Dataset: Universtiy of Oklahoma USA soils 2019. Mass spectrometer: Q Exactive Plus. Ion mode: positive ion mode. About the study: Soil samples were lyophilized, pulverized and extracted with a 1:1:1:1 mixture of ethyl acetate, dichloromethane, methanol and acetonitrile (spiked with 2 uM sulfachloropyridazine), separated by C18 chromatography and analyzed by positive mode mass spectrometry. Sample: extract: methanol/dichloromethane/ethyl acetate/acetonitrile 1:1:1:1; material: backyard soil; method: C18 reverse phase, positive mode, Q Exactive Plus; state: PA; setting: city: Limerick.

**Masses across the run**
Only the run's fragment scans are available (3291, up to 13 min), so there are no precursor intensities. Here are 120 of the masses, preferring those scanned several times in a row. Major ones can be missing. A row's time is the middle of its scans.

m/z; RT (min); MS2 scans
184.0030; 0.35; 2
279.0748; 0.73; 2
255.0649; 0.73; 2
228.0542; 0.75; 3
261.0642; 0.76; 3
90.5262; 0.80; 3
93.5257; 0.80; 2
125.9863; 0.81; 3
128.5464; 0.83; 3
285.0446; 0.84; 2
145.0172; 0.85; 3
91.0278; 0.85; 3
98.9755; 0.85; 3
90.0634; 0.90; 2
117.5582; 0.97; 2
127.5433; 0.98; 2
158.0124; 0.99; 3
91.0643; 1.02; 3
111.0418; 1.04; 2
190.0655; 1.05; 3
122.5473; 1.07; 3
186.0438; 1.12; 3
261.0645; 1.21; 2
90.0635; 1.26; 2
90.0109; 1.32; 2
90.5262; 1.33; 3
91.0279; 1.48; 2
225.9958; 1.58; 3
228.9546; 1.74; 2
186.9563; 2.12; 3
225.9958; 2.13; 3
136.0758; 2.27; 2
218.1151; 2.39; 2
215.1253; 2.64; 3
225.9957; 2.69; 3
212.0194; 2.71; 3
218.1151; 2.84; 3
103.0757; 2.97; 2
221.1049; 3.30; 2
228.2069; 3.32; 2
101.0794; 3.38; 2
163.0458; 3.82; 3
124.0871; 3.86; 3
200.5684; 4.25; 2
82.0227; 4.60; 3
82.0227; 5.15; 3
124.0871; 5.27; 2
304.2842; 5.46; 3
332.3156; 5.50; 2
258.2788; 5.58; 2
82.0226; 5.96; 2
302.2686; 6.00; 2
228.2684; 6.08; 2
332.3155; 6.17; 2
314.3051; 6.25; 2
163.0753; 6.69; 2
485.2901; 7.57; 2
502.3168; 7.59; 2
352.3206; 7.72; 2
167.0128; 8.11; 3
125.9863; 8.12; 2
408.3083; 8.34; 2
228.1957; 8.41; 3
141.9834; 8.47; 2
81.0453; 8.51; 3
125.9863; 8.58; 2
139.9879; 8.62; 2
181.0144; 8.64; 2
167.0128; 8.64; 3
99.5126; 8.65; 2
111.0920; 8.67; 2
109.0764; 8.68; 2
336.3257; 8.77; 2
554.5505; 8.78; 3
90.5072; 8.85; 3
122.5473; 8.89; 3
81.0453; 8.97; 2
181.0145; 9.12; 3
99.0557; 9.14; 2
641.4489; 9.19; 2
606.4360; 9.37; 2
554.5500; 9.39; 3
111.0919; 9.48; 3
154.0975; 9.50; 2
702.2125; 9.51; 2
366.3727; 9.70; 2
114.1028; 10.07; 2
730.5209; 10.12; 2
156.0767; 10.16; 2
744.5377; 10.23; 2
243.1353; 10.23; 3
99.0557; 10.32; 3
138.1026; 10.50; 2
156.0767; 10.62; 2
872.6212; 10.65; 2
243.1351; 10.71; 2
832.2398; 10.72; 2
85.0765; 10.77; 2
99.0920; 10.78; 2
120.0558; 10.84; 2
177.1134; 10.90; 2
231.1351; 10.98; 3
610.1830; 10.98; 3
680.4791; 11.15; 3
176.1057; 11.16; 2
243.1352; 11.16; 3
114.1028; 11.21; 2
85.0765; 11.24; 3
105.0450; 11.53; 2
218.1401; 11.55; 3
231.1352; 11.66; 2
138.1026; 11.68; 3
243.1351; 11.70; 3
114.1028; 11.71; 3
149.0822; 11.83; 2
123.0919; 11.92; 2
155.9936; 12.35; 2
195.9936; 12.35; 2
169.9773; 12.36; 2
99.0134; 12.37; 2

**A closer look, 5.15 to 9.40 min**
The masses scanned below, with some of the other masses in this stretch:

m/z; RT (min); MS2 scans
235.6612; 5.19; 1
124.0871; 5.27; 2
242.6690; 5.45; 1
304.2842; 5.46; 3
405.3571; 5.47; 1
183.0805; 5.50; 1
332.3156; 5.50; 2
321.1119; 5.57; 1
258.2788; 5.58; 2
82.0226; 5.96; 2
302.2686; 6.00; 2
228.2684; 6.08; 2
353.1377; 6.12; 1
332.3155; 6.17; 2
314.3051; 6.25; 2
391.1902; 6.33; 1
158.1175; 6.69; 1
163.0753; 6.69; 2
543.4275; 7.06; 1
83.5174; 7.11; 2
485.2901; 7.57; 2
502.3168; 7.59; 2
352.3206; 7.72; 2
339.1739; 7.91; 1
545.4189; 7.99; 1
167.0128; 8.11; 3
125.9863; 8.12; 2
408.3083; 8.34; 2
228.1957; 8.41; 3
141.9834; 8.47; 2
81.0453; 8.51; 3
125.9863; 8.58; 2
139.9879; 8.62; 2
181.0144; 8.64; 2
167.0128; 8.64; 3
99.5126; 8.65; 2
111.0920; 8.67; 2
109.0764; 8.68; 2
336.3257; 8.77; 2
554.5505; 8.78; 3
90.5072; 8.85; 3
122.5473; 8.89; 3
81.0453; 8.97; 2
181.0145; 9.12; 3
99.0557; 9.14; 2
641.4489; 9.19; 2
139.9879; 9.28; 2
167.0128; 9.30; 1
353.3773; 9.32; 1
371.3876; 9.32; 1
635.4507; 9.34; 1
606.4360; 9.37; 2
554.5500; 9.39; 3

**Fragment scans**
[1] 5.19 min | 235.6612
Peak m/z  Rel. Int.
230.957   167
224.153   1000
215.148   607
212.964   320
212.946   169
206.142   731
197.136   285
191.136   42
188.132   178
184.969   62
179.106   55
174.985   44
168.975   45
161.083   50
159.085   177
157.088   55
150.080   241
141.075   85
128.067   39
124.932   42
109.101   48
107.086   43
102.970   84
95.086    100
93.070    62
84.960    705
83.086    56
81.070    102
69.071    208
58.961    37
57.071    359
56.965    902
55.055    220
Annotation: No formula scored well. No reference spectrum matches.

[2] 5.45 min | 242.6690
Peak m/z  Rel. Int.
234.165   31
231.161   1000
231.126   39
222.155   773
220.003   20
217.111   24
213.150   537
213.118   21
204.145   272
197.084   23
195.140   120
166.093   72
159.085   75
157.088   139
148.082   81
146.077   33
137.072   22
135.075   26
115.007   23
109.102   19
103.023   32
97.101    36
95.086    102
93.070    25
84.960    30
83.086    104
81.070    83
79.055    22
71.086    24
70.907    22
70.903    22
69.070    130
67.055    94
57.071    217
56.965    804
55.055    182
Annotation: No formula scored well. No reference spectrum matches.

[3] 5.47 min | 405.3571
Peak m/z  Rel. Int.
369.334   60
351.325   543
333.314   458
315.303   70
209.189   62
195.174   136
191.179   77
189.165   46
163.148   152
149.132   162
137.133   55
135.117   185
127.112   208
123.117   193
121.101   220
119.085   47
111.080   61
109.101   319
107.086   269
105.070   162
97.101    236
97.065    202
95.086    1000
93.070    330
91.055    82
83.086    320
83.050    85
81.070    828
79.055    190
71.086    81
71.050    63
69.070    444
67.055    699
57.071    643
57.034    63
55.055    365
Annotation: Neutral losses: 3 H2O to 351.325. Ranked ion formulas (unconfirmed): C23H49O5+ 0.74. The first would be C23H48O5 as [M+H]+. Assuming C23H49O5+: fragments: 351.325 C23H43O2+, 195.174 C13H23O+, 191.179 C14H23+, 189.165 C14H21+, 163.148 C12H19+, 149.132 C11H17+, 137.133 C10H17+, 135.117 C10H15+, 127.112 C8H15O+, 123.117 C9H15+, 121.101 C9H13+, 119.085 C9H11+, 111.080 C7H11O+, 109.101 C8H13+, 107.086 C8H11+, 105.070 C8H9+, 97.101 C7H13+, 97.065 C6H9O+, 95.086 C7H11+, 93.070 C7H9+, 91.055 C7H7+, 83.086 C6H11+, 83.050 C5H7O+, 81.070 C6H9+, 79.055 C6H7+, 71.086 C5H11+, 71.050 C4H7O+, 69.070 C5H9+, 67.055 C5H7+, 57.071 C4H9+, 57.034 C3H5O+, 55.055 C4H7+. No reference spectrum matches.

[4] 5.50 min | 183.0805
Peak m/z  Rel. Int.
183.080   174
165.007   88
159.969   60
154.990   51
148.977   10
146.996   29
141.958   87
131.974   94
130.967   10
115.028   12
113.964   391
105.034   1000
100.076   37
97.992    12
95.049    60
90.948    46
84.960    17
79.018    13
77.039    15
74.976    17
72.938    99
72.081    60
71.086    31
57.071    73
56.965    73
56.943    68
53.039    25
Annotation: [M+H]+ of C13H10O, probably Benzophenone, O=C(c1ccccc1)c1ccccc1. Class: Benzene and substituted derivatives.
Candidates for C13H10O [M+H]+, with the chance of each: Benzophenone, O=C(c1ccccc1)c1ccccc1, p=0.79 | 1-phenylhepta-3,5-diyn-1-one, CC#CC#CCC(=O)c1ccccc1, p=0.03 | OC1(c2ccccc2)c2cccc1c2 (in silico), p=0.03 | none of these, p=0.15
Peak formulas, by exact mass: 183.080 C13H11O+ precursor | 105.034 C7H5O+ benzoyl | 95.049 C6H7O+

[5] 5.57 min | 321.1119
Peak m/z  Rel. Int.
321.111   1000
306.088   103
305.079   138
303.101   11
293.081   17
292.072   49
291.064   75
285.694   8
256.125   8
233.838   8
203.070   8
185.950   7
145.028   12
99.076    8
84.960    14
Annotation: Tentative composition C20H17O4+.

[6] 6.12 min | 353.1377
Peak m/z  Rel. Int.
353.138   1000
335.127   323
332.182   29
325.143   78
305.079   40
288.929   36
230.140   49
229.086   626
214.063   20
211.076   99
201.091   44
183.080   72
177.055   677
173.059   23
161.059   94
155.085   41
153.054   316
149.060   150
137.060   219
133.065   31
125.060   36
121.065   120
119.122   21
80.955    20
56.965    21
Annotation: Ion C21H21O5+, likely [M+H]+ of C21H20O5; structure open.
Candidates for C21H20O5 [M+H]+, with the chance of each: COc1ccc(C2COc3c(ccc4c3C=CC(C)(C)O4)C2=O)c(O)c1, p=0.20 | Lespeflorin G12, COc1ccc2c(c1)OCC1c3cc(O)c4c(c3OC21)C=CC(C)(C)O4, p=0.06 | none of these, p=0.74
Peak formulas, by exact mass: 353.138 C21H21O5+ precursor | 325.143 C20H21O4+ | 229.086 C14H13O3+ | 211.076 C14H11O2+ | 201.091 C13H13O2+ | 183.080 C13H11O+ | 177.055 C10H9O3+ | 161.059 C10H9O2+ | 155.085 C12H11+ | 153.054 C8H9O3+ | 149.060 C9H9O2+ | 137.060 C8H9O2+ | 133.065 C9H9O+ | 125.060 C7H9O2+ | 121.065 C8H9O+

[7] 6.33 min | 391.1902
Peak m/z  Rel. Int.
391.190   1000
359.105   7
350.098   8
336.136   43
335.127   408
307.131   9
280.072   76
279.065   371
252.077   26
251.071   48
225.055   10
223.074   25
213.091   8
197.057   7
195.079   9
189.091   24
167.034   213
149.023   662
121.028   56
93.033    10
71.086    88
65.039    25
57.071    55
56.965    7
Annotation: [M+H]+ of C25H26O4; a weak lead is Erysubin F, CC(C)=CCc1cc(-c2coc3c(CC=C(C)C)c(O)ccc3c2=O)ccc1O or something close to it.
Peak formulas, by exact mass: 391.190 C25H27O4+ precursor | 280.072 C17H12O4+• | 279.065 C17H11O4+ | 251.071 C16H11O3+ | 167.034 C8H7O4+ | 149.023 C8H5O3+ | 121.028 C7H5O2+ | 71.086 C5H11+ | 57.071 C4H9+

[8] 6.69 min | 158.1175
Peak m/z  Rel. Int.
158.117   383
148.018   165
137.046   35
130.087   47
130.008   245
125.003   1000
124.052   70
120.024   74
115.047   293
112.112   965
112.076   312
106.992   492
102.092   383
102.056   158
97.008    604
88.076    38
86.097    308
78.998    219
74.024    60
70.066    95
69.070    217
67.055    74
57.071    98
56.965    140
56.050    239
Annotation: Composition C8H16NO2+; not identified further.

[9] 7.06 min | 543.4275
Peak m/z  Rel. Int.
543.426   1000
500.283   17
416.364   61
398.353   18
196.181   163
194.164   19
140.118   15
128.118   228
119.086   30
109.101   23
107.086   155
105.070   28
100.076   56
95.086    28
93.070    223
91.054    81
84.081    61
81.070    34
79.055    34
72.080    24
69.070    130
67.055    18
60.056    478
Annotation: Small ions: 128.118 C6H14N3+, 119.086 C9H11+, 107.086 C8H11+, 105.070 C8H9+, 100.076 C5H10NO+, 95.086 C7H11+, 93.070 C7H9+, 91.054 C7H7+, 84.081 C5H10N+, 81.070 C6H9+, 79.055 C6H7+, 69.070 C5H9+. Commonly read as 91.054 (benzyl or tropylium), though other structures fit. No formula scored well. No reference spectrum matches.

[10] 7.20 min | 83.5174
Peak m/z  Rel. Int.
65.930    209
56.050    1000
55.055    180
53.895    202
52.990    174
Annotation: No formula scored well. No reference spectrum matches.

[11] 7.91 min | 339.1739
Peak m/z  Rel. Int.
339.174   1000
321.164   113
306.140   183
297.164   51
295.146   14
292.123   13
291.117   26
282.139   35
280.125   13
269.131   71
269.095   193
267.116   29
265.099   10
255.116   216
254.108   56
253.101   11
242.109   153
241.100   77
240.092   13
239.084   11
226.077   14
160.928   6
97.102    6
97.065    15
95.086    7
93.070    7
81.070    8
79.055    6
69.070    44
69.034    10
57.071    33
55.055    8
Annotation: Neutral losses: H2O to 321.164, C2H2O to 297.164. Ranked ion formulas (unconfirmed): C17H27N2O3S+ 0.73. The first would be C17H26N2O3S as [M+H]+. Assuming C17H27N2O3S+: peaks explained: 321.164 C17H25N2O2S+, 297.164 C15H25N2O2S+, 291.117 C15H19N2O2S+, 269.131 C13H21N2O2S+, 269.095 C12H17N2O3S+, 267.116 C13H19N2O2S+, 255.116 C12H19N2O2S+, 253.101 C12H17N2O2S+, 241.100 C11H17N2O2S+, 239.084 C11H15N2O2S+, 97.065 C6H9O+, 69.070 C5H9+, 69.034 C4H5O+, 57.071 C4H9+. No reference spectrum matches.

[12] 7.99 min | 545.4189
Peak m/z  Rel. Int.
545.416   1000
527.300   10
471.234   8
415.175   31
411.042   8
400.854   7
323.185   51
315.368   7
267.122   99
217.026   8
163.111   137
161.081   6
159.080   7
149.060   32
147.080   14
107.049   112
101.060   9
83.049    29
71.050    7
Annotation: Small ions: 107.049 C7H7O+, 101.060 C5H9O2+, 83.049 C5H7O+, 71.050 C4H7O+. No formula scored well. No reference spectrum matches.

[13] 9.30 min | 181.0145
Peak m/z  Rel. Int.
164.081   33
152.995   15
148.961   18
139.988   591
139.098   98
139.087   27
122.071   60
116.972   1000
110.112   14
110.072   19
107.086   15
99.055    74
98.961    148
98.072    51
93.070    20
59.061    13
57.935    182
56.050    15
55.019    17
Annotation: Reads as inorganic or metal-containing ion.

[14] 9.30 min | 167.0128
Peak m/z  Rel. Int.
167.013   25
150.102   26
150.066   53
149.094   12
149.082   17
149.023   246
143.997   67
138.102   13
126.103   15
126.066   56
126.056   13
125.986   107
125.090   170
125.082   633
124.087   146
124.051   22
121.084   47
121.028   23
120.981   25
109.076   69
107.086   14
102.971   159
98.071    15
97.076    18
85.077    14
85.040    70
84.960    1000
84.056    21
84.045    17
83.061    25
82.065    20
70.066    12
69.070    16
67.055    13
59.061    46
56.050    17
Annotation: Reads as inorganic or metal-containing ion. This scan alone may not settle the call.

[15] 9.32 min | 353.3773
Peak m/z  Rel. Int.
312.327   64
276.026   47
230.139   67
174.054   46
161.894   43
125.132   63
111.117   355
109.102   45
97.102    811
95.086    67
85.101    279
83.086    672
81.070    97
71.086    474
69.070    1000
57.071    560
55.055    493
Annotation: Tentatively the lipid FOH 24:1 (C24H48O, [M+H]+).
Peak formulas, by exact mass: 125.132 C9H17+ | 111.117 C8H15+ | 109.102 C8H13+ | 97.102 C7H13+ | 95.086 C7H11+ | 85.101 C6H13+ | 83.086 C6H11+ | 81.070 C6H9+ | 71.086 C5H11+ | 69.070 C5H9+ | 57.071 C4H9+ | 55.055 C4H7+

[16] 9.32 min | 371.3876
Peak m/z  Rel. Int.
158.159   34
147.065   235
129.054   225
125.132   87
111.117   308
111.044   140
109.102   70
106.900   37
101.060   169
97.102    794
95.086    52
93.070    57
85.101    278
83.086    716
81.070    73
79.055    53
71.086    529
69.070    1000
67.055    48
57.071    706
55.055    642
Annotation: Ion C24H51O2+, likely [M+H]+ of C24H50O2; structure open.
Candidates for C24H50O2 [M+H]+, with the chance of each: tetracosane-1,14-diol, CCCCCCCCCCC(O)CCCCCCCCCCCCCO, p=0.08 | tetracosane-1,15-diol, CCCCCCCCCC(O)CCCCCCCCCCCCCCO, p=0.05 | 1,24-Tetracosanediol, OCCCCCCCCCCCCCCCCCCCCCCCCO, p=0.04 | tetracosane-1,12-diol, CCCCCCCCCCCCC(O)CCCCCCCCCCCO, p=0.04 | none of these, p=0.79
Peak formulas, by exact mass: 125.132 C9H17+ | 111.117 C8H15+ | 109.102 C8H13+ | 97.102 C7H13+ | 95.086 C7H11+ | 85.101 C6H13+ | 83.086 C6H11+ | 81.070 C6H9+ | 71.086 C5H11+ | 69.070 C5H9+ | 67.055 C5H7+ | 57.071 C4H9+ | 55.055 C4H7+

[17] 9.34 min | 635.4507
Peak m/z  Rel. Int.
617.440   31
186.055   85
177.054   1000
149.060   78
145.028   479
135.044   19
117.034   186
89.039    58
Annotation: [M+H]+ of C37H62O8; a weak lead is COc1cc(C=CC(=O)OCCCCCCCCCCCCCCCCCCCCCCCC(=O)OCC(O)CO)ccc1O or something close to it. Class: Cinnamic acids and derivatives.
Peak formulas, by exact mass: 177.054 C10H9O3+ | 149.060 C9H9O2+ | 145.028 C9H5O2+ | 117.034 C8H5O+ | 89.039 C7H5+

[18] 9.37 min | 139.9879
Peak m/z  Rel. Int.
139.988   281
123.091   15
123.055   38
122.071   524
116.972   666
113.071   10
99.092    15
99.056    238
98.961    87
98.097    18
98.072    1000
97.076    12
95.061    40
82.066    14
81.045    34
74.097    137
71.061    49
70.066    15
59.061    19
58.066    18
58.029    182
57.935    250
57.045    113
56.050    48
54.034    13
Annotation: No formula scored well. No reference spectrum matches.

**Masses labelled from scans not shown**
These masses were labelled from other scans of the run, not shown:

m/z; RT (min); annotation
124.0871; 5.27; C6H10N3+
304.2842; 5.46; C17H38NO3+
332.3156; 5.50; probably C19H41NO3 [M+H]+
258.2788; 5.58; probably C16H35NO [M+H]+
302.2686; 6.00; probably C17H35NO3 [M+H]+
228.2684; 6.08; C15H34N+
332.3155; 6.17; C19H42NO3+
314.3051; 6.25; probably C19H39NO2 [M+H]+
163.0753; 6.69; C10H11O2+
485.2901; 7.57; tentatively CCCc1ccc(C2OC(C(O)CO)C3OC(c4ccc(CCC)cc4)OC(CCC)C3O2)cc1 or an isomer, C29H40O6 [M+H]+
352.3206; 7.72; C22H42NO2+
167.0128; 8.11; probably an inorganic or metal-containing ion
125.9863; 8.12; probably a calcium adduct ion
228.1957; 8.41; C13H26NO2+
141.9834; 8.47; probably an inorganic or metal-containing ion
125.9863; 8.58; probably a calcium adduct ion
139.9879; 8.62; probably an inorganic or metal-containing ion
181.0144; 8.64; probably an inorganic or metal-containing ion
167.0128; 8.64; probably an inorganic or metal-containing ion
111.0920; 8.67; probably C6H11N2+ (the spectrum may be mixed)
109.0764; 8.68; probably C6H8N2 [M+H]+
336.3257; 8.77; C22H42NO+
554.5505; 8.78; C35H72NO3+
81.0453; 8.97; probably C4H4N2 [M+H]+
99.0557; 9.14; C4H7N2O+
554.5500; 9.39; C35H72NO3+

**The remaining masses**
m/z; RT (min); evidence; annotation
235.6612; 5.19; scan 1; no label
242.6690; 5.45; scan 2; no label
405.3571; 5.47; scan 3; no label
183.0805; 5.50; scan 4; likely Benzophenone, C13H10O [M+H]+, usually a lab contaminant
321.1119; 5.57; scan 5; tentatively C20H17O4+
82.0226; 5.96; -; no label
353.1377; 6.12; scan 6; probably C21H20O5 [M+H]+
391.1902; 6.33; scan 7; tentatively Erysubin F or an isomer, C25H26O4 [M+H]+
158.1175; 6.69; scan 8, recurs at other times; probably C8H16NO2+ (perhaps background, or a peak's tail)
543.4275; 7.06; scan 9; no label
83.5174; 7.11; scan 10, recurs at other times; no label (perhaps background, or a peak's tail)
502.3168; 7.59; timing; probably [M+NH4]+ of the molecule that gives 485.2901 (C29H40O6)
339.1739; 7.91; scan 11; no label
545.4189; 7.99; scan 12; no label
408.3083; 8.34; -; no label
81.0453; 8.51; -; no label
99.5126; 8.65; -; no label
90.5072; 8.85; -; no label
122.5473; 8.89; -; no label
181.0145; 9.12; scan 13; probably an inorganic or metal-containing ion
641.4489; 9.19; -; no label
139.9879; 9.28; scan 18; no label
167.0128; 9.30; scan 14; probably an inorganic or metal-containing ion
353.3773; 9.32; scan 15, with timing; tentatively FOH 24:1, C24H48O [M+H]+, though it may just be [M+H-H2O]+ of the molecule that gives 371.3876 (C24H50O2)
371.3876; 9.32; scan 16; probably C24H50O2 [M+H]+
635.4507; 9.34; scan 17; tentatively COc1cc(C=CC(=O)OCCCCCCCCCCCCCCCCCCCCCCCC(=O)OCC(O)CO)ccc1O or an isomer, C37H62O8 [M+H]+
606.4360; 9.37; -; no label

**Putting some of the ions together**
- At 7.57 min, 2 masses probably come from one molecule, tentatively CCCc1ccc(C2OC(C(O)CO)C3OC(c4ccc(CCC)cc4)OC(CCC)C3O2)cc1 or an isomer (C29H40O6): 485.2901 [M+H]+ and 502.3168 [M+NH4]+.